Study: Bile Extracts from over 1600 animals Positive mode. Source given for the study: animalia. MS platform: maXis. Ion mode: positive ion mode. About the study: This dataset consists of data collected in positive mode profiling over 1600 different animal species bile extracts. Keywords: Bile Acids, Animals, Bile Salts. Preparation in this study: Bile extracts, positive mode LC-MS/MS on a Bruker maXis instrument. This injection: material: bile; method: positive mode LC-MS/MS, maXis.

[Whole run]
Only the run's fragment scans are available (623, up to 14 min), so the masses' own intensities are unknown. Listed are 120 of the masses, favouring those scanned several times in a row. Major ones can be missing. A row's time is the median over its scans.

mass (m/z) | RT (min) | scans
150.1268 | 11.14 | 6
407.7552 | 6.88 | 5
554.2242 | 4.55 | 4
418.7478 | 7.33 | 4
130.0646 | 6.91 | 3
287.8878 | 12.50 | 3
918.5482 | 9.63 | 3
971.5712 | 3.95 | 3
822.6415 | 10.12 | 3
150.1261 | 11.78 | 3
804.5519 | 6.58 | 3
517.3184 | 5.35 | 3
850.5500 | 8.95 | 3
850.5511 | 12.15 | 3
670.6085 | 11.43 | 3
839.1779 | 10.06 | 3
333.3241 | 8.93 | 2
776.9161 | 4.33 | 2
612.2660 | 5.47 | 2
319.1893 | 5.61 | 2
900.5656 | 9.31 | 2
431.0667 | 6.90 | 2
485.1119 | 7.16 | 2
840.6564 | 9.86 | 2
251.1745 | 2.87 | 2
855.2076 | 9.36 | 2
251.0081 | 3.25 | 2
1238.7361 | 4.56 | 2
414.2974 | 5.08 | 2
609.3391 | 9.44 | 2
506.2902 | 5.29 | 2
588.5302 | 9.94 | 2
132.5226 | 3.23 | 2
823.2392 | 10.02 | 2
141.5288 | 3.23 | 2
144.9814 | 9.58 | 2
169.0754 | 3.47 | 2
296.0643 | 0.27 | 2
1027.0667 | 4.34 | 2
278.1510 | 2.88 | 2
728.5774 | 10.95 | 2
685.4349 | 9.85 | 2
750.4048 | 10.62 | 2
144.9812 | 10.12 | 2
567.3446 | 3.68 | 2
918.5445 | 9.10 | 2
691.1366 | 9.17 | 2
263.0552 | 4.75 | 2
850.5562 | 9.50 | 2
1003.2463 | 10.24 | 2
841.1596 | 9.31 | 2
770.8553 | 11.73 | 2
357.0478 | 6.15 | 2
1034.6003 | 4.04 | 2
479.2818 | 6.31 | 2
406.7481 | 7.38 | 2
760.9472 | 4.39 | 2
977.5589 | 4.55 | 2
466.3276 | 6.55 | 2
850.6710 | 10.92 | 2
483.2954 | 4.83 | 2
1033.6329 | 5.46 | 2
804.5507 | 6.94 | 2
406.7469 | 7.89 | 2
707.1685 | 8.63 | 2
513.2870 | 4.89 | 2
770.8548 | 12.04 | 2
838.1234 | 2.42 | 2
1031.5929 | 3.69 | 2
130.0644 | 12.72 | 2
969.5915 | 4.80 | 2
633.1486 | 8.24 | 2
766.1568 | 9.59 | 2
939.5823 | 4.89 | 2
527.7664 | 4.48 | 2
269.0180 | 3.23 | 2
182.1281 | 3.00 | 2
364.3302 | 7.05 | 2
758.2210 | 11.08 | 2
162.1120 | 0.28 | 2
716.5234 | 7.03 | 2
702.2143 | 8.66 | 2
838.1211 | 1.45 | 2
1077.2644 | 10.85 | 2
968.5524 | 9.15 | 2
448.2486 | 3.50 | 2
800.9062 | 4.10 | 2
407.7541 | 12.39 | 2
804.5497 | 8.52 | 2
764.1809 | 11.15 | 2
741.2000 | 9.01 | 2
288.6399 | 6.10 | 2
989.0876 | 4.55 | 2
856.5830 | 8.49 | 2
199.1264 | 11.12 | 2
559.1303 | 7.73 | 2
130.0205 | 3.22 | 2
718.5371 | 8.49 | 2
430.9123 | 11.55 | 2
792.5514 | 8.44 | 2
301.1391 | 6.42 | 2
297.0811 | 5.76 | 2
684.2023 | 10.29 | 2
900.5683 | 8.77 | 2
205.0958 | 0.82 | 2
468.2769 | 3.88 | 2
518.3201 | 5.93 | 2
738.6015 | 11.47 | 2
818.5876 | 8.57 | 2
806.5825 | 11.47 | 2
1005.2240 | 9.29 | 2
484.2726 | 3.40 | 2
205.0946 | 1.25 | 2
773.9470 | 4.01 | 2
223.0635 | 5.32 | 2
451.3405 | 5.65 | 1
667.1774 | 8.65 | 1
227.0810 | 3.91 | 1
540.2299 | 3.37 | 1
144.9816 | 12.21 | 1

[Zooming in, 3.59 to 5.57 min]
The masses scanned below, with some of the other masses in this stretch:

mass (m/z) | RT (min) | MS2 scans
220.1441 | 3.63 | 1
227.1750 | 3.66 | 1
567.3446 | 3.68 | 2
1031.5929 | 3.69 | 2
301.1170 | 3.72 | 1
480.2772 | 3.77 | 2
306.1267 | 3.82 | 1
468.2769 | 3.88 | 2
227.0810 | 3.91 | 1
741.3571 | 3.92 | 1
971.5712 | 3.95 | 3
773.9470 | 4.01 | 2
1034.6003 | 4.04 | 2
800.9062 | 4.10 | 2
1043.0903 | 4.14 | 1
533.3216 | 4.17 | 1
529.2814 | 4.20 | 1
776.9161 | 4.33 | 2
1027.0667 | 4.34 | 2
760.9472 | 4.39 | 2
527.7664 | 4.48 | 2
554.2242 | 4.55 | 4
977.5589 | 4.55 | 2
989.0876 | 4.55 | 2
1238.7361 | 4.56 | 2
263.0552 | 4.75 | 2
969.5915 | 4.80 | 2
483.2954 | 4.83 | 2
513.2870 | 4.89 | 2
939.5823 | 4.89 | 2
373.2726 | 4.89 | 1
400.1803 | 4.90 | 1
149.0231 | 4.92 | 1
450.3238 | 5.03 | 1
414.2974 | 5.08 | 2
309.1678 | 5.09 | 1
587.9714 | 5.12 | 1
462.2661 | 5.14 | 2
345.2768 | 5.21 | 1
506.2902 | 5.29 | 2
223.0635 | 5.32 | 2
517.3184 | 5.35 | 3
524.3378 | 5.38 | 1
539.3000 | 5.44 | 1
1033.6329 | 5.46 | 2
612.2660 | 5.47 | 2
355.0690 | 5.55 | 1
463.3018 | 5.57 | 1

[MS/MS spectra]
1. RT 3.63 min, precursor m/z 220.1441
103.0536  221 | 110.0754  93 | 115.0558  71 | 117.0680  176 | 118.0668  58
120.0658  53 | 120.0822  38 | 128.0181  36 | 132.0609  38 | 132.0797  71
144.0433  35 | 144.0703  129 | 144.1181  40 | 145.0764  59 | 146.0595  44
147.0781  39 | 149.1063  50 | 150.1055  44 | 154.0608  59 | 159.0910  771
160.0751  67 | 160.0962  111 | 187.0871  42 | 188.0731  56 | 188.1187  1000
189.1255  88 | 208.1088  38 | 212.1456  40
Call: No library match. Tentative formulas, best first: C12H18N3O+ 0.55. Top candidate: [M+H]+ of C12H17N3O. Under C12H18N3O+: assigned product ions: 188.1187 C11H14N3+, 160.0751 C10H10NO+, 159.0910 C10H11N2+, 149.1063 C9H13N2+, 146.0595 C9H8NO+, 132.0797 C9H10N+, 103.0536 C8H7+. Precursor loses CH4O to 188.1187.

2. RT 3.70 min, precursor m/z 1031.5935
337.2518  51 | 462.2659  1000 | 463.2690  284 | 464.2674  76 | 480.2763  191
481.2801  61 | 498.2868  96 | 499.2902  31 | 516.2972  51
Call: The ion is C52H91N2O14S2+. Class: Steroids and steroid derivatives.
Annotated peaks:
- 464.2674 C22H42NO7S+

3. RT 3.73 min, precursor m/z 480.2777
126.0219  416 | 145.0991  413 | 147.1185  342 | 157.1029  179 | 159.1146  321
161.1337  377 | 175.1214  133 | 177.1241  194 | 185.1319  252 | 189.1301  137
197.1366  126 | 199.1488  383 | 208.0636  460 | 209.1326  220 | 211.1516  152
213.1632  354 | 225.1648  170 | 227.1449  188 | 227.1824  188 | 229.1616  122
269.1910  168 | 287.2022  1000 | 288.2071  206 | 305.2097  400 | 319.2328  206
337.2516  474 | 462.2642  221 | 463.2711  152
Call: Best ion formula, uncertain: C26H42NO5S+.
Annotated peaks:
- 126.0219 C2H8NO3S+
- 185.1319 C14H17+
- 189.1301 C10H21OS+
- 208.0636 C7H14NO4S+
- 209.1326 C16H17+
- 211.1516 C13H23S+
- 213.1632 C16H21+
- 227.1449 C13H23OS+
- 227.1824 C14H27S+
- 229.1616 C13H25OS+
- 287.2022 C16H31O2S+
- 305.2097 C19H29O3+
- 337.2516 C24H33O+
- 462.2642 C26H40NO4S+

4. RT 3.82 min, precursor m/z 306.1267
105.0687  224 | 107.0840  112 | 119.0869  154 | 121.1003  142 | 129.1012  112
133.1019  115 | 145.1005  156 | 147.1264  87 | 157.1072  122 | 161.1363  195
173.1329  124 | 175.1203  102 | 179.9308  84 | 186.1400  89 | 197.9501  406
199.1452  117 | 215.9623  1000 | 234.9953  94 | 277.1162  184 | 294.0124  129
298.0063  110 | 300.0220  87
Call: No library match. Formula: undetermined. Low-mass fragments fit 173.1329 C13H17+, 157.1072 C6H13N4O+, 145.1005 C11H13+, 121.1003 C9H13+, 105.0687 C8H9+.

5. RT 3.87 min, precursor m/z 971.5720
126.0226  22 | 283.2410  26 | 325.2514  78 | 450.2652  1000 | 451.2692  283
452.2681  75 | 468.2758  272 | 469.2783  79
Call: The ion is C50H87N2O12S2+.
Annotated peaks:
- 325.2514 C23H33O+

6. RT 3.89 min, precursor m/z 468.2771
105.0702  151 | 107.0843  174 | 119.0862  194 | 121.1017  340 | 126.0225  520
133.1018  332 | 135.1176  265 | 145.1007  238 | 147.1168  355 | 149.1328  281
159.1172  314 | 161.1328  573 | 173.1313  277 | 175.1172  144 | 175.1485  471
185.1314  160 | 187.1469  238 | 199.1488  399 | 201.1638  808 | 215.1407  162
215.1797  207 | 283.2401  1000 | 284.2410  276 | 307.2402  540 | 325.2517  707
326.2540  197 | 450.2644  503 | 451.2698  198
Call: The ion is C25H42NO5S+. Class: Steroids and steroid derivatives.
Annotated peaks:
- 105.0702 C8H9+
- 107.0843 C8H11+
- 119.0862 C9H11+
- 121.1017 C9H13+
- 126.0225 C2H8NO3S+
- 133.1018 C10H13+
- 145.1007 C11H13+
- 147.1168 C11H15+
- 149.1328 C11H17+
- 159.1172 C12H15+
- 161.1328 C12H17+
- 173.1313 C13H17+
- 175.1485 C13H19+
- 185.1314 C14H17+
- 187.1469 C14H19+
- 201.1638 C15H21+
- 215.1797 C16H23+
- 283.2401 C21H31+
- 307.2402 C23H31+
- 325.2517 C23H33O+
- 450.2644 C25H40NO4S+

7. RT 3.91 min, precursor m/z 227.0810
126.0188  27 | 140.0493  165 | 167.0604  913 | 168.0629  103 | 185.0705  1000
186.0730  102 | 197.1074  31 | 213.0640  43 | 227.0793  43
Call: Best ion formula, uncertain: C13H11N2O2+. This spectrum alone may not be enough to confirm it.
Structure candidates for C13H10N2O2 [M+H]+, most likely first:
- methyl 9H-pyrido[3,4-b]indole-3-carboxylate, COC(=O)c1cc2c(cn1)[nH]c1ccccc12 (0.45)
- COC(=O)c1nccc2c1[nH]c1ccccc12 (0.05)
- not listed (0.50)
Annotated peaks:
- 140.0493 C10H6N+
- 167.0604 C11H7N2+
- 185.0705 C11H9N2O+
- 227.0793 precursor

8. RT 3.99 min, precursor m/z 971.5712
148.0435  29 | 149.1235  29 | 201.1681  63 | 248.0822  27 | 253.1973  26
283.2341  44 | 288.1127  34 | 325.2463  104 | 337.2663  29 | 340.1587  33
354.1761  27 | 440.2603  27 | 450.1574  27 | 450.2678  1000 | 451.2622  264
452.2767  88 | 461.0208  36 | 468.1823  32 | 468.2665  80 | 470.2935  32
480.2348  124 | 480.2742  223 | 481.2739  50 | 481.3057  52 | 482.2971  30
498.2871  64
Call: Best ion formula, uncertain: C50H87N2O12S2+.
Annotated peaks:
- 325.2463 C18H33N2O3+
- 468.2665 C35H34N+

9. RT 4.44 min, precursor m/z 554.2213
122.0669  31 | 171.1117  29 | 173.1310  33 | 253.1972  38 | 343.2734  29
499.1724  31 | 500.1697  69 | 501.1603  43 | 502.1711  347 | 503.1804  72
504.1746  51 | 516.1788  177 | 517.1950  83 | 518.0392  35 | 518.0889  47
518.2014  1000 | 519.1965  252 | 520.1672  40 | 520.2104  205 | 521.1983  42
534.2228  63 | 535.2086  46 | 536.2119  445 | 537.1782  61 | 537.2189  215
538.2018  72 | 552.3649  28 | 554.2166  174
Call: Best formula C27H30F2N7O2P as [M+H]+; not identified further.
Annotated peaks:
- 520.2104 C27H30FN6O2P+•
- 554.2166 precursor

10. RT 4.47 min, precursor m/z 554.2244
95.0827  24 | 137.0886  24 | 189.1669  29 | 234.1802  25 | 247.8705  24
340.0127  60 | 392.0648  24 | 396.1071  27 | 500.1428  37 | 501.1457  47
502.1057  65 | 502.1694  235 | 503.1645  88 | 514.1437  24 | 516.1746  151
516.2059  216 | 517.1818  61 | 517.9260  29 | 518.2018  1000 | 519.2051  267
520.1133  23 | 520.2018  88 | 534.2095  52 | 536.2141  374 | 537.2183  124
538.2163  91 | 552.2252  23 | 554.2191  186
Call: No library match. Formula: undetermined. Precursor loses H2O to 536.2141, 2 H2O to 518.2018.

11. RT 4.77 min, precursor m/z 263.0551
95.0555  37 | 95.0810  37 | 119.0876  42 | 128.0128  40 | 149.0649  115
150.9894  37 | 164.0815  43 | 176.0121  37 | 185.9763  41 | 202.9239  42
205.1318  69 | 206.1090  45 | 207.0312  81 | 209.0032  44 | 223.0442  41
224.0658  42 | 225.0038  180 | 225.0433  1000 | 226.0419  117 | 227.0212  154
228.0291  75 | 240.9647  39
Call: Likely siloxane background ion.

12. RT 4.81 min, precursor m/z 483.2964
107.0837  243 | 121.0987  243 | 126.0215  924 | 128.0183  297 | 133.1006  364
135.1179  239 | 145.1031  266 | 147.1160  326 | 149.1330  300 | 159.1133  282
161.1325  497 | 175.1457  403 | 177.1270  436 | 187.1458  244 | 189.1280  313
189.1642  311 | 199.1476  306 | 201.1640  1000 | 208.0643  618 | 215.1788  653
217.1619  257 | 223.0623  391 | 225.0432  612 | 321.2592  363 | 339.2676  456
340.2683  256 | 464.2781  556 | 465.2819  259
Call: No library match. Formula: undetermined. Low-mass fragments fit 161.1325 C12H17+, 149.1330 C11H17+, 147.1160 C11H15+, 133.1006 C10H13+.

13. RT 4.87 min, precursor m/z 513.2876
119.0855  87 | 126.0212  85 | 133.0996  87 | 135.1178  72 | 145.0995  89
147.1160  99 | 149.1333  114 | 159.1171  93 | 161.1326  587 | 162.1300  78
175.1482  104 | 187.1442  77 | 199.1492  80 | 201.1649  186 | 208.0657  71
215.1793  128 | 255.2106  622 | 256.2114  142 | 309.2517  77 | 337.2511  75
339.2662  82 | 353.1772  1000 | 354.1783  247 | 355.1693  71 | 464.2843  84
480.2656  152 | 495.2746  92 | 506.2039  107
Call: Best ion formula, uncertain: C27H45O7S+. This scan alone may not settle the call.
Annotated peaks:
- 119.0855 C9H11+
- 147.1160 C11H15+
- 159.1171 C12H15+
- 161.1326 C12H17+
- 175.1482 C13H19+
- 215.1793 C16H23+
- 255.2106 C19H27+
- 337.2511 C24H33O+
- 339.2662 C24H35O+
- 353.1772 C19H29O4S+
- 495.2746 C27H43O6S+

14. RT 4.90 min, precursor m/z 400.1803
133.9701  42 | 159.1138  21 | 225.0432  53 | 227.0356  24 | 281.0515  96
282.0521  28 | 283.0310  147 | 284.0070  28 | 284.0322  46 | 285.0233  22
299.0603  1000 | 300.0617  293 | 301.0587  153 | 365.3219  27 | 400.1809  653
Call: Likely siloxane background ion.

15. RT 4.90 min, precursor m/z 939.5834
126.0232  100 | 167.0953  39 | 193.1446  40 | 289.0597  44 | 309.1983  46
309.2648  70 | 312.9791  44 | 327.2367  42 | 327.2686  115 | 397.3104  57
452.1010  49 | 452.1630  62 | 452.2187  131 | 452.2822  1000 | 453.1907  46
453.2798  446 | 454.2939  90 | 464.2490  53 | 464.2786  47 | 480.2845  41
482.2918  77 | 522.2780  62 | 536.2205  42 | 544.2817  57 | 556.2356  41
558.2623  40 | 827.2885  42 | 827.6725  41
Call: Best ion formula, uncertain: C50H87N2O10S2+. This ion alone may not settle the call.
Annotated peaks:
- 309.1983 C17H29N2OS+
- 327.2686 C23H35O+
- 454.2939 C28H40NO4+
- 464.2786 C29H38NO4+

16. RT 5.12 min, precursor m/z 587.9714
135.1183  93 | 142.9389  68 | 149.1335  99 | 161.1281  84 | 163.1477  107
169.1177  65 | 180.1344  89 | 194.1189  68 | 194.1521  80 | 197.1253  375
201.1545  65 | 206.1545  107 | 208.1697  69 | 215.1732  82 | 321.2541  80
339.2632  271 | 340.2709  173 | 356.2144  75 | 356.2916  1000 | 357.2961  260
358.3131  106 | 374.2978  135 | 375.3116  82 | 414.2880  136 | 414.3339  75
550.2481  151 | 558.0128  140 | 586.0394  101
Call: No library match. Formula: undetermined. Low-mass fragments fit 163.1477 C12H19+, 161.1281 C7H17N2O2+.

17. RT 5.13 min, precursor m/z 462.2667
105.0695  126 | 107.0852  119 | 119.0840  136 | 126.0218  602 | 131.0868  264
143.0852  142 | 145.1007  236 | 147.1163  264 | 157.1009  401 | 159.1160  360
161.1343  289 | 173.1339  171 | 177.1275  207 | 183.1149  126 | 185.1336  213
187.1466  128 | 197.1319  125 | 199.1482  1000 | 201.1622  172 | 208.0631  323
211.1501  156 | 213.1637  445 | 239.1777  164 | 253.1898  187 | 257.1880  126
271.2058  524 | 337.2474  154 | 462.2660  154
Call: Best ion formula, uncertain: C26H40NO4S+.
Annotated peaks:
- 105.0695 C8H9+
- 107.0852 C8H11+
- 126.0218 C2H8NO3S+
- 143.0852 C11H11+
- 145.1007 C11H13+
- 147.1163 C11H15+
- 157.1009 C12H13+
- 159.1160 C12H15+
- 177.1275 C12H17O+
- 187.1466 C14H19+
- 197.1319 C15H17+
- 199.1482 C15H19+
- 201.1622 C15H21+
- 208.0631 C7H14NO4S+
- 211.1501 C13H23S+
- 213.1637 C16H21+
- 239.1777 C18H23+
- 257.1880 C18H25O+
- 271.2058 C19H27O+
- 462.2660 precursor

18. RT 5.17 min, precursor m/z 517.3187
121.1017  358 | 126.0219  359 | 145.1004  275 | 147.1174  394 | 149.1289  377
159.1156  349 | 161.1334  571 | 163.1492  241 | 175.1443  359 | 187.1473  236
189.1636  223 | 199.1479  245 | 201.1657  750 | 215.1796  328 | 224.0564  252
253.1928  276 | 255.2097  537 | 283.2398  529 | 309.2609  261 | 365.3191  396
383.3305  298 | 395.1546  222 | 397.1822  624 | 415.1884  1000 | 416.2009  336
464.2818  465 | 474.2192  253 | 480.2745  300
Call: The ion is C27H49O7S+. This scan alone may not settle the call.

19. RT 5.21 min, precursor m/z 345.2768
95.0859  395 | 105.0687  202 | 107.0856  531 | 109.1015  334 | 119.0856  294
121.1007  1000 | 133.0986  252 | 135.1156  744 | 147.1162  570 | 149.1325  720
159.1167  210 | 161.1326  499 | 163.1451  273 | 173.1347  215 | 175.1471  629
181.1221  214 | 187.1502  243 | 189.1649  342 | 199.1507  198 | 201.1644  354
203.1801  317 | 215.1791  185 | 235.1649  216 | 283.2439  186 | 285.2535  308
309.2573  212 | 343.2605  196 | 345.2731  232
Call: The ion is C23H37O2+.
Annotated peaks:
- 95.0859 C7H11+
- 105.0687 C8H9+
- 107.0856 C8H11+
- 109.1015 C8H13+
- 119.0856 C9H11+
- 121.1007 C9H13+
- 135.1156 C10H15+
- 147.1162 C11H15+
- 149.1325 C11H17+
- 159.1167 C12H15+
- 161.1326 C12H17+
- 175.1471 C13H19+
- 181.1221 C11H17O2+
- 201.1644 C15H21+
- 203.1801 C15H23+
- 215.1791 C16H23+
- 309.2573 C23H33+

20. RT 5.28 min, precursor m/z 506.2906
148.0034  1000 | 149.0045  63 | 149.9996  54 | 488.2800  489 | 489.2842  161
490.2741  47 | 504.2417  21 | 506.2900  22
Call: C26H45NNaO5S+; most likely C26H45NO5S as [M+Na]+. No structure assigned.
Structure candidates for C26H45NO5S [M+Na]+, most likely first:
- CC(CCC(=O)NCCS(=O)(=O)O)C1CCC2C3C(O)CC4CCCCC4(C)C3CCC12C (0.08)
- CC(CCC(=O)NCCS(=O)(=O)O)C1CCC2C3CCC4CC(O)CCC4(C)C3CC(C)C12 (0.04)
- not listed (0.88)
Annotated peaks:
- 149.9996 C7H4NOS+
- 488.2800 C26H43NNaO4S+
- 506.2900 precursor

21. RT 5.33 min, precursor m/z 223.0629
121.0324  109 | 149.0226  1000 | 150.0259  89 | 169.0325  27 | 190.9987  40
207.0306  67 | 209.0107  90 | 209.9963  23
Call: Probably not a sample metabolite as such: calcium adduct ion, CaC10H15O3+.

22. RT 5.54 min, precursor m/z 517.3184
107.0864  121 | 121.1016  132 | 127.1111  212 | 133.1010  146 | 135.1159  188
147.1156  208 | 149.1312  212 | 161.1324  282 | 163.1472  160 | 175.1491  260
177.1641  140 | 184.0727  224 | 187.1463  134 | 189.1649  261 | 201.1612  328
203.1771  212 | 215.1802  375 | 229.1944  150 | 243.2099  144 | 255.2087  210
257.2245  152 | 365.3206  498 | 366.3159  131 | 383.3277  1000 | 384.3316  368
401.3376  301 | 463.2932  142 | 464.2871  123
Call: C27H49O7S+; most likely C27H48O7S as [M+H]+. No structure assigned.

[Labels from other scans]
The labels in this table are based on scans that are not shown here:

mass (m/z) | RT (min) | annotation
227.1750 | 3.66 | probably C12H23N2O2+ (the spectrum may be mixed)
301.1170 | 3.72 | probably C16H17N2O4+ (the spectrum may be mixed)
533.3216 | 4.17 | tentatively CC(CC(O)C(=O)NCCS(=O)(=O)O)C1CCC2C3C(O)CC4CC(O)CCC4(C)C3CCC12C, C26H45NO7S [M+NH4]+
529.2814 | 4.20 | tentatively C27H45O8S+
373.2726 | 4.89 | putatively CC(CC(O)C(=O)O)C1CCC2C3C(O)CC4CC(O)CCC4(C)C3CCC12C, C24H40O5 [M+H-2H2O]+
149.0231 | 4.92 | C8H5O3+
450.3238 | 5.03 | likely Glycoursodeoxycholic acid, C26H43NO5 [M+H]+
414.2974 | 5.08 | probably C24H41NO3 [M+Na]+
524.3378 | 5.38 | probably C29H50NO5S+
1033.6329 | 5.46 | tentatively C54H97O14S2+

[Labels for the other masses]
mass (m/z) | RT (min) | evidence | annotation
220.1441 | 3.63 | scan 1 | unlabelled
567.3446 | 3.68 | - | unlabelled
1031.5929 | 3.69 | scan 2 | C52H91N2O14S2+
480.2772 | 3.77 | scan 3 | tentatively C26H42NO5S+
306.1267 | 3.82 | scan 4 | unlabelled
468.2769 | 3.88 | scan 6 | C25H42NO5S+
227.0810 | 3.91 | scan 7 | tentatively C13H11N2O2+
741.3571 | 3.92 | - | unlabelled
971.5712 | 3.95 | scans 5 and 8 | C50H87N2O12S2+
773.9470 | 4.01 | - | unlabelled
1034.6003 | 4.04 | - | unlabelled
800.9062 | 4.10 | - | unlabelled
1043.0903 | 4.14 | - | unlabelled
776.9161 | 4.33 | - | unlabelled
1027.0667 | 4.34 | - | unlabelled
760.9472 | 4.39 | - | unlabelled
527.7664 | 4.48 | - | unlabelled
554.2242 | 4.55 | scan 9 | probably C27H30F2N7O2P [M+H]+
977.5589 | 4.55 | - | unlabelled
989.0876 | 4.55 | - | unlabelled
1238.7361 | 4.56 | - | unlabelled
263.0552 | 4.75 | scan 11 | probably a siloxane background ion
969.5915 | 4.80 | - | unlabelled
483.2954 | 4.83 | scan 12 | unlabelled
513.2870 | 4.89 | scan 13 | tentatively C27H45O7S+
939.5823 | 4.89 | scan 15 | tentatively C50H87N2O10S2+
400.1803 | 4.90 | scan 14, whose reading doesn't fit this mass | unlabelled
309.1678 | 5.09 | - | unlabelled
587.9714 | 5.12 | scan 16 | unlabelled
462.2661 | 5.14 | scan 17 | tentatively C26H40NO4S+
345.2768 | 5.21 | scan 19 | C23H37O2+
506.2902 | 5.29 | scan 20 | probably C26H45NO5S [M+Na]+
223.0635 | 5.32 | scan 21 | probably a calcium adduct ion
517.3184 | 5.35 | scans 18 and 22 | probably C27H48O7S [M+H]+
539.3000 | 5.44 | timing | probably [M+Na]+ of the molecule that gives 517.3184 (C27H48O7S)
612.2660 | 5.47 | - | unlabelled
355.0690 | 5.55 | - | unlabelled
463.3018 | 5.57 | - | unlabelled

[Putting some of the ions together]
- At 5.35 min, 2 masses probably come from one molecule, C27H48O7S: 517.3184 [M+H]+ and 539.3000 [M+Na]+.